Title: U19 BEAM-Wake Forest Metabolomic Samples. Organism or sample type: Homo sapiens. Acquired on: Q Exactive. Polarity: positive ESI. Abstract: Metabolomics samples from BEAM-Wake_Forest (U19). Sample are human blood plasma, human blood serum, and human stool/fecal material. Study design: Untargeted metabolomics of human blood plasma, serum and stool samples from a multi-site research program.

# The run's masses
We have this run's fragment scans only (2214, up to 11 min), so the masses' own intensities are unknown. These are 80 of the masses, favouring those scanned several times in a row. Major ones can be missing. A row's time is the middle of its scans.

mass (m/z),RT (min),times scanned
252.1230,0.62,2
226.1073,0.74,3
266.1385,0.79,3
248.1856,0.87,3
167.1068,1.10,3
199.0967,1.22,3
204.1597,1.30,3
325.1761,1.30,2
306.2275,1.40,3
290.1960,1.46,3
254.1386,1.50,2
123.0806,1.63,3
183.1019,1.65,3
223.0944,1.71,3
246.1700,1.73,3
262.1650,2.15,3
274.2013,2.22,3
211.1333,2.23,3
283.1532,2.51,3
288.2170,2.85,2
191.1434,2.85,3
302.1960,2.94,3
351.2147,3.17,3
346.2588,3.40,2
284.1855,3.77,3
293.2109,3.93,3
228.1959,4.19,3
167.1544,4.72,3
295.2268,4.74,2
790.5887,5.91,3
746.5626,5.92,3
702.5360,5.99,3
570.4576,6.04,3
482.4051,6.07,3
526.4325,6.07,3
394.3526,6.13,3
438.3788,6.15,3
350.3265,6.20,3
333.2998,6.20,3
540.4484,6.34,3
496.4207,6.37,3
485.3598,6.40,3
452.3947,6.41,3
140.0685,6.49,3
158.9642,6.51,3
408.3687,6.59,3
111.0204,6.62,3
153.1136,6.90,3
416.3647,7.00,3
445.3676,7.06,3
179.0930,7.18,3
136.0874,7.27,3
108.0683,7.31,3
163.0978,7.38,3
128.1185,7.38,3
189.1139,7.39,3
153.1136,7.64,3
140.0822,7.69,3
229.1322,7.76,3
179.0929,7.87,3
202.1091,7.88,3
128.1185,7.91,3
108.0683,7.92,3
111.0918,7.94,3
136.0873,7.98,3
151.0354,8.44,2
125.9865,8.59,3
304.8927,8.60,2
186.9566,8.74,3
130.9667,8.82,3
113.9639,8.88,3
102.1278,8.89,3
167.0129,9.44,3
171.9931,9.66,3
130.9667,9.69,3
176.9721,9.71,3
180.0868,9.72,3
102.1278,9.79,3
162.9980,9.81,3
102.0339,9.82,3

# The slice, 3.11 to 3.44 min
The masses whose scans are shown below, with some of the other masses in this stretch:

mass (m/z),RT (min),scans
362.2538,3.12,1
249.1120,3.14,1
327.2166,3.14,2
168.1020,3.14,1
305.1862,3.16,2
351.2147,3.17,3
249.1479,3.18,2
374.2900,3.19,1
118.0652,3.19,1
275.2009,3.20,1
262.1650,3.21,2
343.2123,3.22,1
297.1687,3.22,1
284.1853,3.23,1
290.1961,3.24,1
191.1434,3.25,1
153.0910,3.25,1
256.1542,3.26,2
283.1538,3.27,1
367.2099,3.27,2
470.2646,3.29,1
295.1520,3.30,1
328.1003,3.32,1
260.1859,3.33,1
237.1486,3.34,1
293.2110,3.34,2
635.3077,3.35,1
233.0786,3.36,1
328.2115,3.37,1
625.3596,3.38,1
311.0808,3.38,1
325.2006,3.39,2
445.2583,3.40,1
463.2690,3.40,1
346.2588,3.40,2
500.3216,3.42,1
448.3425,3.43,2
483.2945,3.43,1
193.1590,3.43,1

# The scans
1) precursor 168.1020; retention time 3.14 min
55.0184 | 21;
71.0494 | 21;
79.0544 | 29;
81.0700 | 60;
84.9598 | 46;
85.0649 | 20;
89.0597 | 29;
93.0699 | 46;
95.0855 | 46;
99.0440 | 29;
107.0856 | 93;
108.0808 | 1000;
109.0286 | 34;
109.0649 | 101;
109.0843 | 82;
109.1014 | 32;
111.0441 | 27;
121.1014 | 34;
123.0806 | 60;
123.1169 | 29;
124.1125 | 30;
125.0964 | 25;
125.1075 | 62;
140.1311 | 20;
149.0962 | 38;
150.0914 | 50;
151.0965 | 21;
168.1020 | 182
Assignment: C9H14NO2+; most likely C9H13NO2 as [M+H]+. No structure assigned.
Assigned peaks: 168.1020 precursor | 150.0914 C9H12NO+ loss of H2O | 123.0806 C8H11O+ loss of CH3NO | 109.0649 C7H9O+ loss of C2H5NO | 108.0808 C7H10N+ loss of C2H4O2 | 107.0856 C8H11+ loss of CH3NO2 | 95.0855 C7H11+ loss of C2H3NO2 | 93.0699 C7H9+ loss of C2H5NO2 | 81.0700 C6H9+ loss of C3H5NO2

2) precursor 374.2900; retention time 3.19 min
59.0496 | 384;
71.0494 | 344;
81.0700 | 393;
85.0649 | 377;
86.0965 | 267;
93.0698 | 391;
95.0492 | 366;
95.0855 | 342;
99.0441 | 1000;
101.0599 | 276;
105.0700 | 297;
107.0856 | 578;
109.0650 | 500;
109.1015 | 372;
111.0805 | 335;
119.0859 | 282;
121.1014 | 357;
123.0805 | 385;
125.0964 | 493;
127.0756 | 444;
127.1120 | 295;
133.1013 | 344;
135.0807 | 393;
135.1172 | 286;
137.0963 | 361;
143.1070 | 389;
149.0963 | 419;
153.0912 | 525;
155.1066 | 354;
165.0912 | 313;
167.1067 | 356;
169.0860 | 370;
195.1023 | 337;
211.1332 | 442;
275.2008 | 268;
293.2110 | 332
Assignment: Best ion formula, uncertain: C20H40NO5+.
Assigned peaks: 293.2110 C18H29O3+ | 275.2008 C18H27O2+ | 195.1023 C11H15O3+ | 169.0860 C9H13O3+ | 167.1067 C10H15O2+ | 165.0912 C10H13O2+ | 155.1066 C9H15O2+ | 153.0912 C9H13O2+ | 149.0963 C10H13O+ | 143.1070 C8H15O2+ | 137.0963 C9H13O+ | 135.1172 C10H15+ | 135.0807 C9H11O+ | 133.1013 C10H13+ | 127.1120 C8H15O+ | 127.0756 C7H11O2+ | 125.0964 C8H13O+ | 123.0805 C8H11O+ | 121.1014 C9H13+ | 119.0859 C9H11+ | 111.0805 C7H11O+ | 109.1015 C8H13+ | 109.0650 C7H9O+ | 107.0856 C8H11+ | 105.0700 C8H9+ | 101.0599 C5H9O2+ | 99.0441 C5H7O2+ | 95.0855 C7H11+ | 95.0492 C6H7O+ | 93.0698 C7H9+ | 86.0965 C5H12N+ | 85.0649 C5H9O+ | 81.0700 C6H9+ | 71.0494 C4H7O+ | 59.0496 C3H7O+

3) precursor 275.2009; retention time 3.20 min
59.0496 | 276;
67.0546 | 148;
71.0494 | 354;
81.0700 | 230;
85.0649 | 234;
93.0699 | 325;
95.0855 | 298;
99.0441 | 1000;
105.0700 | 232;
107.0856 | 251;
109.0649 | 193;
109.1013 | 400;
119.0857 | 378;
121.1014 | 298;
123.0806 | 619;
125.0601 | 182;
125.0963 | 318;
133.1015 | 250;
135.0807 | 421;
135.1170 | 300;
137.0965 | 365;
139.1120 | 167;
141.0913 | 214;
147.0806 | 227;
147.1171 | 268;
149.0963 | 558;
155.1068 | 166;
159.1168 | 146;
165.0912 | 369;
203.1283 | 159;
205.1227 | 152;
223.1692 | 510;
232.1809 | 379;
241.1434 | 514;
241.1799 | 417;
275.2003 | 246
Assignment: Composition C18H27O2+; not identified further.
Assigned peaks: 275.2003 precursor | 223.1692 C14H23O2+ loss of C4H4 | 205.1227 C13H17O2+ loss of C5H10 | 165.0912 C10H13O2+ loss of C8H14 | 159.1168 C12H15+ loss of C6H12O2 | 155.1068 C9H15O2+ loss of C9H12 | 149.0963 C10H13O+ loss of C8H14O | 147.1171 C11H15+ loss of C7H12O2 | 147.0806 C10H11O+ loss of C8H16O | 141.0913 C8H13O2+ loss of C10H14 | 139.1120 C9H15O+ loss of C9H12O | 137.0965 C9H13O+ loss of C9H14O | 135.1170 C10H15+ loss of C8H12O2 | 135.0807 C9H11O+ loss of C9H16O | 133.1015 C10H13+ loss of C8H14O2 | 125.0963 C8H13O+ loss of C10H14O | 125.0601 C7H9O2+ loss of C11H18 | 123.0806 C8H11O+ loss of C10H16O | 121.1014 C9H13+ loss of C9H14O2 | 119.0857 C9H11+ loss of C9H16O2 | 109.1013 C8H13+ loss of C10H14O2 | 109.0649 C7H9O+ loss of C11H18O | 107.0856 C8H11+ loss of C10H16O2 | 105.0700 C8H9+ loss of C10H18O2 | 99.0441 C5H7O2+ loss of C13H20 | 95.0855 C7H11+ loss of C11H16O2 | 93.0699 C7H9+ loss of C11H18O2 | 85.0649 C5H9O+ loss of C13H18O | 81.0700 C6H9+ loss of C12H18O2 | 71.0494 C4H7O+ | 67.0546 C5H7+ | 59.0496 C3H7O+

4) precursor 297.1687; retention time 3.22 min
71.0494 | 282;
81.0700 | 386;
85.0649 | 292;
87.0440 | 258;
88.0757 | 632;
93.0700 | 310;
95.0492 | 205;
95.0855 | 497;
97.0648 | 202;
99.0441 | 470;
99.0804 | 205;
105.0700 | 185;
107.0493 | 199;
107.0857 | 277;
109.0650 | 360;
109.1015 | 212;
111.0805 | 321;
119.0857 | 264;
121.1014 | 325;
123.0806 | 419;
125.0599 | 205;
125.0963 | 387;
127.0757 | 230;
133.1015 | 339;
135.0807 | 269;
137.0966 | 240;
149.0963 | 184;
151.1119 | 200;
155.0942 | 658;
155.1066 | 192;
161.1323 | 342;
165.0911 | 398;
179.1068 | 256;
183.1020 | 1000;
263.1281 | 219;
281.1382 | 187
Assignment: Neutral losses: C6H10O4 to 151.1119. Small ions: 161.1323 C12H17+, 155.1066 C9H15O2+, 151.1119 C10H15O+, 149.0963 C10H13O+, 137.0966 C9H13O+, 135.0807 C9H11O+, 133.1015 C10H13+, 127.0757 C7H11O2+, 125.0963 C8H13O+, 125.0599 C7H9O2+, 123.0806 C8H11O+, 121.1014 C9H13+, 119.0857 C9H11+, 111.0805 C7H11O+, 109.1015 C8H13+, 109.0650 C7H9O+, 107.0857 C8H11+, 107.0493 C7H7O+, 105.0700 C8H9+, 99.0804 C6H11O+, 99.0441 C5H7O2+, 97.0648 C6H9O+, 95.0855 C7H11+, 95.0492 C6H7O+, 93.0700 C7H9+, 88.0757 C4H10NO+, 87.0440 C4H7O2+, 85.0649 C5H9O+, 81.0700 C6H9+, 71.0494 C4H7O+.

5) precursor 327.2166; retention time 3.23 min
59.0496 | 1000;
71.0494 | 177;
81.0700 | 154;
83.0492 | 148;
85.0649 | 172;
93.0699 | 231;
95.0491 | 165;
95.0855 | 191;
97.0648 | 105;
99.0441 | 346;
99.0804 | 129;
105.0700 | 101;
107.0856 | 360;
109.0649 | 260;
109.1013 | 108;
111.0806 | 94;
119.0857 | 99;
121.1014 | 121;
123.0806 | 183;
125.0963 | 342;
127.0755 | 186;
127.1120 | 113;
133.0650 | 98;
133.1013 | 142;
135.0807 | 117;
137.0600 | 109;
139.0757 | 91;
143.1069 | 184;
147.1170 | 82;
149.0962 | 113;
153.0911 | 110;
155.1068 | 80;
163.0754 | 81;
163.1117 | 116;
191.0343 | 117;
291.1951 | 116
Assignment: C18H31O5+; most likely C18H30O5 as [M+H]+. No structure assigned.
Assigned peaks: 291.1951 C18H27O3+ loss of 2 H2O | 163.1117 C11H15O+ loss of C7H16O4 | 163.0754 C10H11O2+ | 155.1068 C9H15O2+ loss of C9H16O3 | 153.0911 C9H13O2+ loss of C9H18O3 | 149.0962 C10H13O+ loss of C8H18O4 | 147.1170 C11H15+ loss of C7H16O5 | 143.1069 C8H15O2+ loss of C10H16O3 | 139.0757 C8H11O2+ loss of C10H20O3 | 137.0600 C8H9O2+ loss of C10H22O3 | 135.0807 C9H11O+ loss of C9H20O4 | 133.1013 C10H13+ loss of C8H18O5 | 133.0650 C9H9O+ | 127.1120 C8H15O+ | 127.0755 C7H11O2+ | 125.0963 C8H13O+ | 123.0806 C8H11O+ | 121.1014 C9H13+ | 119.0857 C9H11+ | 111.0806 C7H11O+ | 109.1013 C8H13+ | 109.0649 C7H9O+ | 107.0856 C8H11+ | 105.0700 C8H9+ | 99.0804 C6H11O+ | 99.0441 C5H7O2+ | 97.0648 C6H9O+ | 95.0855 C7H11+ | 95.0491 C6H7O+ | 93.0699 C7H9+ | 85.0649 C5H9O+ | 83.0492 C5H7O+ | 81.0700 C6H9+ | 71.0494 C4H7O+ | 59.0496 C3H7O+

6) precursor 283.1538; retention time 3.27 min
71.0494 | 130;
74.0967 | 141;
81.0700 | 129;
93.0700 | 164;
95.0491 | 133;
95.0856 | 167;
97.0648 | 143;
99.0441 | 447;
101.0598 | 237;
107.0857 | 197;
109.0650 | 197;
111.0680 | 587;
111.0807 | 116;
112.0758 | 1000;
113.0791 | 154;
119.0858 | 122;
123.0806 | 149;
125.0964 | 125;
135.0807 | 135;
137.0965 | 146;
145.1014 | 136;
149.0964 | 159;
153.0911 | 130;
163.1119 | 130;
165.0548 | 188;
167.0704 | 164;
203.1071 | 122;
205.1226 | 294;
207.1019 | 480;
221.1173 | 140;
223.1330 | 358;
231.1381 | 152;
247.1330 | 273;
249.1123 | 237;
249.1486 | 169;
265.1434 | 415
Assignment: C15H23O5+; most likely C15H22O5 as [M+H]+. No structure assigned.
Assigned peaks: 265.1434 C15H21O4+ loss of H2O | 249.1123 C14H17O4+ | 247.1330 C15H19O3+ loss of 2 H2O | 223.1330 C13H19O3+ loss of C2H4O2 | 221.1173 C13H17O3+ loss of C2H6O2 | 207.1019 C12H15O3+ loss of C3H8O2 | 205.1226 C13H17O2+ loss of C2H6O3 | 203.1071 C13H15O2+ | 167.0704 C9H11O3+ loss of C6H12O2 | 165.0548 C9H9O3+ loss of C6H14O2 | 163.1119 C11H15O+ loss of C4H8O4 | 153.0911 C9H13O2+ loss of C6H10O3 | 149.0964 C10H13O+ loss of C5H10O4 | 145.1014 C11H13+ loss of C4H10O5 | 137.0965 C9H13O+ loss of C6H10O4 | 135.0807 C9H11O+ loss of C6H12O4 | 125.0964 C8H13O+ loss of C7H10O4 | 123.0806 C8H11O+ loss of C7H12O4 | 119.0858 C9H11+ loss of C6H12O5 | 111.0807 C7H11O+ loss of C8H12O4 | 109.0650 C7H9O+ loss of C8H14O4 | 107.0857 C8H11+ loss of C7H12O5 | 101.0598 C5H9O2+ loss of C10H14O3 | 99.0441 C5H7O2+ loss of C10H16O3 | 97.0648 C6H9O+ loss of C9H14O4 | 95.0856 C7H11+ loss of C8H12O5 | 95.0491 C6H7O+ loss of C9H16O4 | 93.0700 C7H9+ loss of C8H14O5 | 81.0700 C6H9+ | 71.0494 C4H7O+

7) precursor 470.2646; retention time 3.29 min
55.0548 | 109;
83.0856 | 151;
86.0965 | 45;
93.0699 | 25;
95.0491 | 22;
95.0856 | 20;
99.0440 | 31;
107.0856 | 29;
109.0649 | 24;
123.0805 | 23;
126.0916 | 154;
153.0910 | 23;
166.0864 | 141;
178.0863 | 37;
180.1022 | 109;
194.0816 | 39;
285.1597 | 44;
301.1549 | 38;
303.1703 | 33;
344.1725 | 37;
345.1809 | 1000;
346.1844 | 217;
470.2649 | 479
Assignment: Composition C26H36N3O5+; not identified further. May be an in-source fragment.
Assigned peaks: 470.2649 precursor | 345.1809 C19H25N2O4+ loss of C7H11NO | 285.1597 C17H21N2O2+ loss of C9H15NO3 | 180.1022 C10H14NO2+ | 166.0864 C9H12NO2+ | 126.0916 C7H12NO+ | 86.0965 C5H12N+ | 83.0856 C6H11+ | 55.0548 C4H7+

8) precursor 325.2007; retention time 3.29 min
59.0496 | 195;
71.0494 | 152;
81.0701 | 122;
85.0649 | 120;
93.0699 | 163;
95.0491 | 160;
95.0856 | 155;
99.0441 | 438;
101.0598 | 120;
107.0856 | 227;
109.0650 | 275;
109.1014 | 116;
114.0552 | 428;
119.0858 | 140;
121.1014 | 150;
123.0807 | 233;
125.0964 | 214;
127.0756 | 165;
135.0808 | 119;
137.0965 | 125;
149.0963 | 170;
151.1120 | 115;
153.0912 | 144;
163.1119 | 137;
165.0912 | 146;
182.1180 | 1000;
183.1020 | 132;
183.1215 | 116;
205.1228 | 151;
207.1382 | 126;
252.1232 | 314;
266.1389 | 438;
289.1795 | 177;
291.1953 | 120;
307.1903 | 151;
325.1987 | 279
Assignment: Composition C18H29O5+; not identified further. A better scan would help confirm this.
Assigned peaks: 325.1987 precursor | 307.1903 C18H27O4+ loss of H2O | 289.1795 C18H25O3+ loss of 2 H2O | 207.1382 C13H19O2+ loss of C5H10O3 | 205.1228 C13H17O2+ loss of C5H12O3 | 183.1020 C10H15O3+ loss of C8H14O2 | 165.0912 C10H13O2+ loss of C8H16O3 | 163.1119 C11H15O+ loss of C7H14O4 | 153.0912 C9H13O2+ loss of C9H16O3 | 151.1120 C10H15O+ loss of C8H14O4 | 149.0963 C10H13O+ loss of C8H16O4 | 137.0965 C9H13O+ loss of C9H16O4 | 135.0808 C9H11O+ loss of C9H18O4 | 127.0756 C7H11O2+ loss of C11H18O3 | 125.0964 C8H13O+ | 123.0807 C8H11O+ | 121.1014 C9H13+ | 119.0858 C9H11+ | 109.1014 C8H13+ | 109.0650 C7H9O+ | 107.0856 C8H11+ | 101.0598 C5H9O2+ | 99.0441 C5H7O2+ | 95.0856 C7H11+ | 95.0491 C6H7O+ | 93.0699 C7H9+ | 85.0649 C5H9O+ | 81.0701 C6H9+ | 71.0494 C4H7O+ | 59.0496 C3H7O+

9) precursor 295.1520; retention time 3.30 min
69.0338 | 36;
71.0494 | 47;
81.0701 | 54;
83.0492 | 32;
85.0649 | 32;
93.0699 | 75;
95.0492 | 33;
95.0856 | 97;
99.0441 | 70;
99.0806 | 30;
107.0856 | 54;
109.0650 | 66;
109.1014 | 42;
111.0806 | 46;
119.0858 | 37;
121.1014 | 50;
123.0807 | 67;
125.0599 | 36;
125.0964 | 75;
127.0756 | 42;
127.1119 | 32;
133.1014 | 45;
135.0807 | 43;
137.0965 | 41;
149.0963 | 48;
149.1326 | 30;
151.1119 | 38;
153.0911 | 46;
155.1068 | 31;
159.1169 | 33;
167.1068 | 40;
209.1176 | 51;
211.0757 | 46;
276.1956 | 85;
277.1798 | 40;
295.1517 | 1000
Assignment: Composition C14H24NaO5+; not identified further. Another ion of the same compound would help confirm this.
Assigned peaks: 295.1517 precursor | 209.1176 C12H17O3+ | 167.1068 C10H15O2+ loss of C4H9NaO3 | 159.1169 C12H15+ | 155.1068 C9H15O2+ loss of C5H9NaO3 | 153.0911 C9H13O2+ loss of C5H11NaO3 | 151.1119 C10H15O+ loss of C4H9NaO4 | 149.1326 C11H17+ loss of C3H7NaO5 | 149.0963 C10H13O+ | 137.0965 C9H13O+ loss of C5H11NaO4 | 135.0807 C9H11O+ | 133.1014 C10H13+ | 127.1119 C8H15O+ loss of C6H9NaO4 | 127.0756 C7H11O2+ loss of C7H13NaO3 | 125.0964 C8H13O+ loss of C6H11NaO4 | 125.0599 C7H9O2+ loss of C7H15NaO3 | 123.0807 C8H11O+ loss of C6H13NaO4 | 121.1014 C9H13+ loss of C5H11NaO5 | 119.0858 C9H11+ | 111.0806 C7H11O+ loss of C7H13NaO4 | 109.1014 C8H13+ loss of C6H11NaO5 | 109.0650 C7H9O+ loss of C7H15NaO4 | 107.0856 C8H11+ loss of C6H13NaO5 | 99.0806 C6H11O+ loss of C8H13NaO4 | 99.0441 C5H7O2+ loss of C9H17NaO3 | 95.0856 C7H11+ | 95.0492 C6H7O+ | 93.0699 C7H9+ | 85.0649 C5H9O+ | 83.0492 C5H7O+ | 81.0701 C6H9+ | 71.0494 C4H7O+ | 69.0338 C4H5O+

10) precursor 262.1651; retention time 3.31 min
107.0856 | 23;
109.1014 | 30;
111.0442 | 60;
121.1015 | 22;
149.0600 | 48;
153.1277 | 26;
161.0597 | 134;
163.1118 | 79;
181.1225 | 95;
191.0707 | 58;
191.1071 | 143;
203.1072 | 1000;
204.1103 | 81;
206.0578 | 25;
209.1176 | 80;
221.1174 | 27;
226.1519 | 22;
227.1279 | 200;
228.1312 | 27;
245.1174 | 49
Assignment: Composition C12H24NO5+; not identified further. Some main peaks are unassigned, so the spectrum may be mixed.

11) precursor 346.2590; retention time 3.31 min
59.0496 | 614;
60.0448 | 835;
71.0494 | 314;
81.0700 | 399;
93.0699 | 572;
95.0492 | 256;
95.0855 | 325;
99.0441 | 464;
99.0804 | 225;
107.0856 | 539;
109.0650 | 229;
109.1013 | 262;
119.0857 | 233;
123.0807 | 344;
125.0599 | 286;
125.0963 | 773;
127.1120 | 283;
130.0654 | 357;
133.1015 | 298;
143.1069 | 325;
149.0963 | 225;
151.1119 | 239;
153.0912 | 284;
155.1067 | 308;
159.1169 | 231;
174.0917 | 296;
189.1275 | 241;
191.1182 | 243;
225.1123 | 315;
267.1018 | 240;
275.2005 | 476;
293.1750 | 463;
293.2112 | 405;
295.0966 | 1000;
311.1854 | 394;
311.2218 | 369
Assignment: Best ion formula, uncertain: C18H36NO5+.
Assigned peaks: 311.2218 C18H31O4+ loss of H2O + NH3 | 293.2112 C18H29O3+ loss of 2 H2O + NH3 | 275.2005 C18H27O2+ | 189.1275 C13H17O+ | 174.0917 C11H12NO+ | 159.1169 C12H15+ | 155.1067 C9H15O2+ loss of C9H21NO3 | 153.0912 C9H13O2+ | 151.1119 C10H15O+ | 149.0963 C10H13O+ | 143.1069 C8H15O2+ | 133.1015 C10H13+ | 127.1120 C8H15O+ | 125.0963 C8H13O+ | 125.0599 C7H9O2+ | 123.0807 C8H11O+ | 119.0857 C9H11+ | 109.1013 C8H13+ | 109.0650 C7H9O+ | 107.0856 C8H11+ | 99.0804 C6H11O+ | 99.0441 C5H7O2+ | 95.0855 C7H11+ | 95.0492 C6H7O+ | 93.0699 C7H9+ | 81.0700 C6H9+ | 71.0494 C4H7O+ | 59.0496 C3H7O+

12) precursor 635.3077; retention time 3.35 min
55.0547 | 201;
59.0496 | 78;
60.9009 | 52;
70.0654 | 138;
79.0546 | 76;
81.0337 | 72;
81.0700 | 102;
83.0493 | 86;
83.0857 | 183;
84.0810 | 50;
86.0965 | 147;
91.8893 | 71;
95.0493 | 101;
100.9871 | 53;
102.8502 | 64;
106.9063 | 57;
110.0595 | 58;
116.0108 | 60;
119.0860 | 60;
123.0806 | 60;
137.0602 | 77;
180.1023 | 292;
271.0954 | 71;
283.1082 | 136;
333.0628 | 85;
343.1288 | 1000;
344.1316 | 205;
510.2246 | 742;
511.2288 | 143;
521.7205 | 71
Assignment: C34H43N4O8+; most likely C34H42N4O8 as [M+H]+. No structure assigned. Likely class: Tetrapyrroles and derivatives.
Assigned peaks: 510.2246 C27H32N3O7+ loss of C7H11NO | 343.1288 C18H19N2O5+ | 333.0628 C17H9N4O4+ | 283.1082 C16H15N2O3+ | 180.1023 C10H14NO2+ | 137.0602 C8H9O2+ | 123.0806 C8H11O+ | 119.0860 C9H11+ | 110.0595 C6H8NO+ | 100.9871 C3HO4+ | 95.0493 C6H7O+ | 86.0965 C5H12N+ | 84.0810 C5H10N+ | 83.0857 C6H11+ | 83.0493 C5H7O+ | 81.0700 C6H9+ | 81.0337 C5H5O+ | 79.0546 C6H7+ | 70.0654 C4H8N+ | 59.0496 C3H7O+ | 55.0547 C4H7+

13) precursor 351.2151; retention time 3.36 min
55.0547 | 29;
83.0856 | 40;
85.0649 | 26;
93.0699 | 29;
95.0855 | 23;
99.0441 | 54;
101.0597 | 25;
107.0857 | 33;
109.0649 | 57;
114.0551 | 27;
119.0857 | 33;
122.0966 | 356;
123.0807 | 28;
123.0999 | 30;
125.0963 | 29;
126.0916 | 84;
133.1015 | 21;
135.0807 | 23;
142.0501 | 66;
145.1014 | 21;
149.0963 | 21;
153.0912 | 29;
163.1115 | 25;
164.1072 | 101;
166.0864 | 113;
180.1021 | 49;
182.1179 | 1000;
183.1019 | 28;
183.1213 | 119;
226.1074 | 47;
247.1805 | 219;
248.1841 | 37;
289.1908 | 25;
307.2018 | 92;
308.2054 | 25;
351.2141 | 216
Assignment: Best ion formula, uncertain: C18H32NaO5+. A better scan would help confirm this. Some main peaks are unassigned, so the spectrum may be mixed.

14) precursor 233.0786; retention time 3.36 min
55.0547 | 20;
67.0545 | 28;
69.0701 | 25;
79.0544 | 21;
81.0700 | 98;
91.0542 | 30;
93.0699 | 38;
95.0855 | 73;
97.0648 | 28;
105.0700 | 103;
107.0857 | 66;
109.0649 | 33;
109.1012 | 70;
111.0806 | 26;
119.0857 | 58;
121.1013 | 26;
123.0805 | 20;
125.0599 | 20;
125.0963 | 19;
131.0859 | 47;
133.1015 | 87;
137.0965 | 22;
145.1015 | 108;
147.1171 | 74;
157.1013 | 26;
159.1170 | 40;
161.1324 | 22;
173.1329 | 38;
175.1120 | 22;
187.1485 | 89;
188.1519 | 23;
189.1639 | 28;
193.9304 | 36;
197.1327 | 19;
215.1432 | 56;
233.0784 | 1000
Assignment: C11H14NaO4+; most likely C11H14O4 as [M+Na]+. No structure assigned.
Assigned peaks: 233.0784 precursor | 137.0965 C9H13O+ loss of C2HNaO3 | 131.0859 C10H11+ loss of CH3NaO4 | 125.0963 C8H13O+ loss of C3HNaO3 | 125.0599 C7H9O2+ loss of C4H5NaO2 | 123.0805 C8H11O+ loss of C3H3NaO3 | 121.1013 C9H13+ loss of C2HNaO4 | 119.0857 C9H11+ loss of C2H3NaO4 | 111.0806 C7H11O+ loss of C4H3NaO3 | 109.1012 C8H13+ loss of C3HNaO4 | 109.0649 C7H9O+ loss of C4H5NaO3 | 107.0857 C8H11+ loss of C3H3NaO4 | 105.0700 C8H9+ loss of C3H5NaO4 | 97.0648 C6H9O+ loss of C5H5NaO3 | 95.0855 C7H11+ loss of C4H3NaO4 | 93.0699 C7H9+ loss of C4H5NaO4 | 91.0542 C7H7+ loss of C4H7NaO4 | 81.0700 C6H9+ loss of C5H5NaO4 | 79.0544 C6H7+ loss of C5H7NaO4 | 69.0701 C5H9+ loss of C6H5NaO4 | 67.0545 C5H7+ loss of C6H7NaO4 | 55.0547 C4H7+ loss of C7H7NaO4

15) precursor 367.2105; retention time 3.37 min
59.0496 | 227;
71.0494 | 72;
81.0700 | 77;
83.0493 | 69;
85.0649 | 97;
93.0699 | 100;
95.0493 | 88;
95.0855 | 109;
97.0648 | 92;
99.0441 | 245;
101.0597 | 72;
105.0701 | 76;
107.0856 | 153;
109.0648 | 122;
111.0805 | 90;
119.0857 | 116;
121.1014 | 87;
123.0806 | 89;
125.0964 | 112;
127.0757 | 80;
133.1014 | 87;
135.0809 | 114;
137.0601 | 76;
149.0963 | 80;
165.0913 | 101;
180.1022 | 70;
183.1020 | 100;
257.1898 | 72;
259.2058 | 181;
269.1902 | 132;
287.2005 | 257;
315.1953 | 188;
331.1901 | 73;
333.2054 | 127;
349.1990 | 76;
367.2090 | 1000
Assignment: Neutral losses: 2 H2O to 331.1901. Tentative formulas, best first: C20H31O6+, score 0.85. Under C20H31O6+: fragment formulas: 331.1901 C20H27O4+, 287.2005 C19H27O2+, 269.1902 C19H25O+, 259.2058 C18H27O+, 257.1898 C18H25O+, 183.1020 C10H15O3+, 165.0913 C10H13O2+, 149.0963 C10H13O+, 137.0601 C8H9O2+, 135.0809 C9H11O+, 133.1014 C10H13+, 127.0757 C7H11O2+, 125.0964 C8H13O+, 123.0806 C8H11O+, 121.1014 C9H13+, 119.0857 C9H11+, 111.0805 C7H11O+, 109.0648 C7H9O+, 107.0856 C8H11+, 105.0701 C8H9+, 101.0597 C5H9O2+, 99.0441 C5H7O2+, 97.0648 C6H9O+, 95.0855 C7H11+, 95.0493 C6H7O+, 93.0699 C7H9+, 85.0649 C5H9O+, 83.0493 C5H7O+, 81.0700 C6H9+, 71.0494 C4H7O+, 59.0496 C3H7O+.

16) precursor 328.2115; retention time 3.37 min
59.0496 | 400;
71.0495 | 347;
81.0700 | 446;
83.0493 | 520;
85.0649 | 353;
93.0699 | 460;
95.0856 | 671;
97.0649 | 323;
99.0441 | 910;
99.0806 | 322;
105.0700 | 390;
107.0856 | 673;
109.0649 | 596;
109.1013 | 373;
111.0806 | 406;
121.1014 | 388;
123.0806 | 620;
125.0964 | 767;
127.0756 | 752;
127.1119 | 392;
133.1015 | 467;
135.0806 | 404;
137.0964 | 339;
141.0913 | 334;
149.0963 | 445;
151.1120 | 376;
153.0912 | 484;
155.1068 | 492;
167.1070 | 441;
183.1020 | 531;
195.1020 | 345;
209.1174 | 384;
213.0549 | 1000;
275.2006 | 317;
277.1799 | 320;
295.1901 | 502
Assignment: Composition C17H30NO5+; not identified further. Another ion of the same compound would help confirm this.
Assigned peaks: 209.1174 C12H17O3+ loss of C5H13NO2 | 195.1020 C11H15O3+ loss of C6H15NO2 | 183.1020 C10H15O3+ loss of C7H15NO2 | 167.1070 C10H15O2+ loss of C7H15NO3 | 155.1068 C9H15O2+ loss of C8H15NO3 | 153.0912 C9H13O2+ loss of C8H17NO3 | 151.1120 C10H15O+ loss of C7H15NO4 | 149.0963 C10H13O+ loss of C7H17NO4 | 141.0913 C8H13O2+ loss of C9H17NO3 | 137.0964 C9H13O+ loss of C8H17NO4 | 135.0806 C9H11O+ loss of C8H19NO4 | 133.1015 C10H13+ loss of C7H17NO5 | 127.1119 C8H15O+ | 127.0756 C7H11O2+ | 125.0964 C8H13O+ | 123.0806 C8H11O+ | 121.1014 C9H13+ | 111.0806 C7H11O+ | 109.1013 C8H13+ | 109.0649 C7H9O+ | 107.0856 C8H11+ | 105.0700 C8H9+ | 99.0806 C6H11O+ | 99.0441 C5H7O2+ | 97.0649 C6H9O+ | 95.0856 C7H11+ | 93.0699 C7H9+ | 85.0649 C5H9O+ | 83.0493 C5H7O+ | 81.0700 C6H9+ | 71.0495 C4H7O+ | 59.0496 C3H7O+

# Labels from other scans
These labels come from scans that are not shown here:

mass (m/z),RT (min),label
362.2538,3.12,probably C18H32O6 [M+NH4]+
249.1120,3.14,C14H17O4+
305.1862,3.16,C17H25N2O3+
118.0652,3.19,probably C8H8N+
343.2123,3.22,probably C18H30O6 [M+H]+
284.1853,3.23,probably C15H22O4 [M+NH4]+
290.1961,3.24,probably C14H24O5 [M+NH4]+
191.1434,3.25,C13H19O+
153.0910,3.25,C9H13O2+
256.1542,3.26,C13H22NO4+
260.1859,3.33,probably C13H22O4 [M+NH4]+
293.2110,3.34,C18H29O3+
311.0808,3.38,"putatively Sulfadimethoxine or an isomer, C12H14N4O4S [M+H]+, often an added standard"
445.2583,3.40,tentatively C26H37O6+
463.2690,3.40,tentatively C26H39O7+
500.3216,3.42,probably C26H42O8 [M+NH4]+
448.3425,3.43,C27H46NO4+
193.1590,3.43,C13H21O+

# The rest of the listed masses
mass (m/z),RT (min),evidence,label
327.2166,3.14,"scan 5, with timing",probably [M+H-H2O]+ of the molecule that gives 362.2538 (C18H32O6)
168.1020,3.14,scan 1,probably C9H13NO2 [M+H]+
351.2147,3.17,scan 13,tentatively C18H32NaO5+ (the spectrum may be mixed)
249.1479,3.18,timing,probably [M+H-H2O]+ of the molecule that gives 284.1853 (C15H22O4)
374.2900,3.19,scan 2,tentatively C20H40NO5+
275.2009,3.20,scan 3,C18H27O2+
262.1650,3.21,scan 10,probably C12H24NO5+ (the spectrum may be mixed)
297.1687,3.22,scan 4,no label
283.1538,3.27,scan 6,probably C15H22O5 [M+H]+
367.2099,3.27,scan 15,no label
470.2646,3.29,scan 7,probably C26H36N3O5+
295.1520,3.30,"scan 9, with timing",probably [M+Na]+ of the molecule that gives 290.1961 (C14H24O5)
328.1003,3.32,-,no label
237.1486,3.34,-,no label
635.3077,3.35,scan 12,probably C34H42N4O8 [M+H]+
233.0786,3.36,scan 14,probably C11H14O4 [M+Na]+
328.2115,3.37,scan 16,probably C17H30NO5+
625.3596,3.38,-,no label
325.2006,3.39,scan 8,probably C18H29O5+
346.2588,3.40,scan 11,tentatively C18H36NO5+
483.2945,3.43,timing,probably [M+H]+ of the molecule that gives 500.3216 (C26H42O8)

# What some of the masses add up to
- At 3.12 min, 2 masses probably come from one molecule, C18H32O6: 362.2538 [M+NH4]+ and 327.2166 [M+H-H2O]+.
- At 3.23 min, 2 masses probably come from one molecule, C15H22O4: 284.1853 [M+NH4]+ and 249.1479 [M+H-H2O]+.
- At 3.24 min, 2 masses probably come from one molecule, C14H24O5: 290.1961 [M+NH4]+ and 295.1520 [M+Na]+.
- At 3.42 min, 2 masses probably come from one molecule, C26H42O8: 500.3216 [M+NH4]+ and 483.2945 [M+H]+.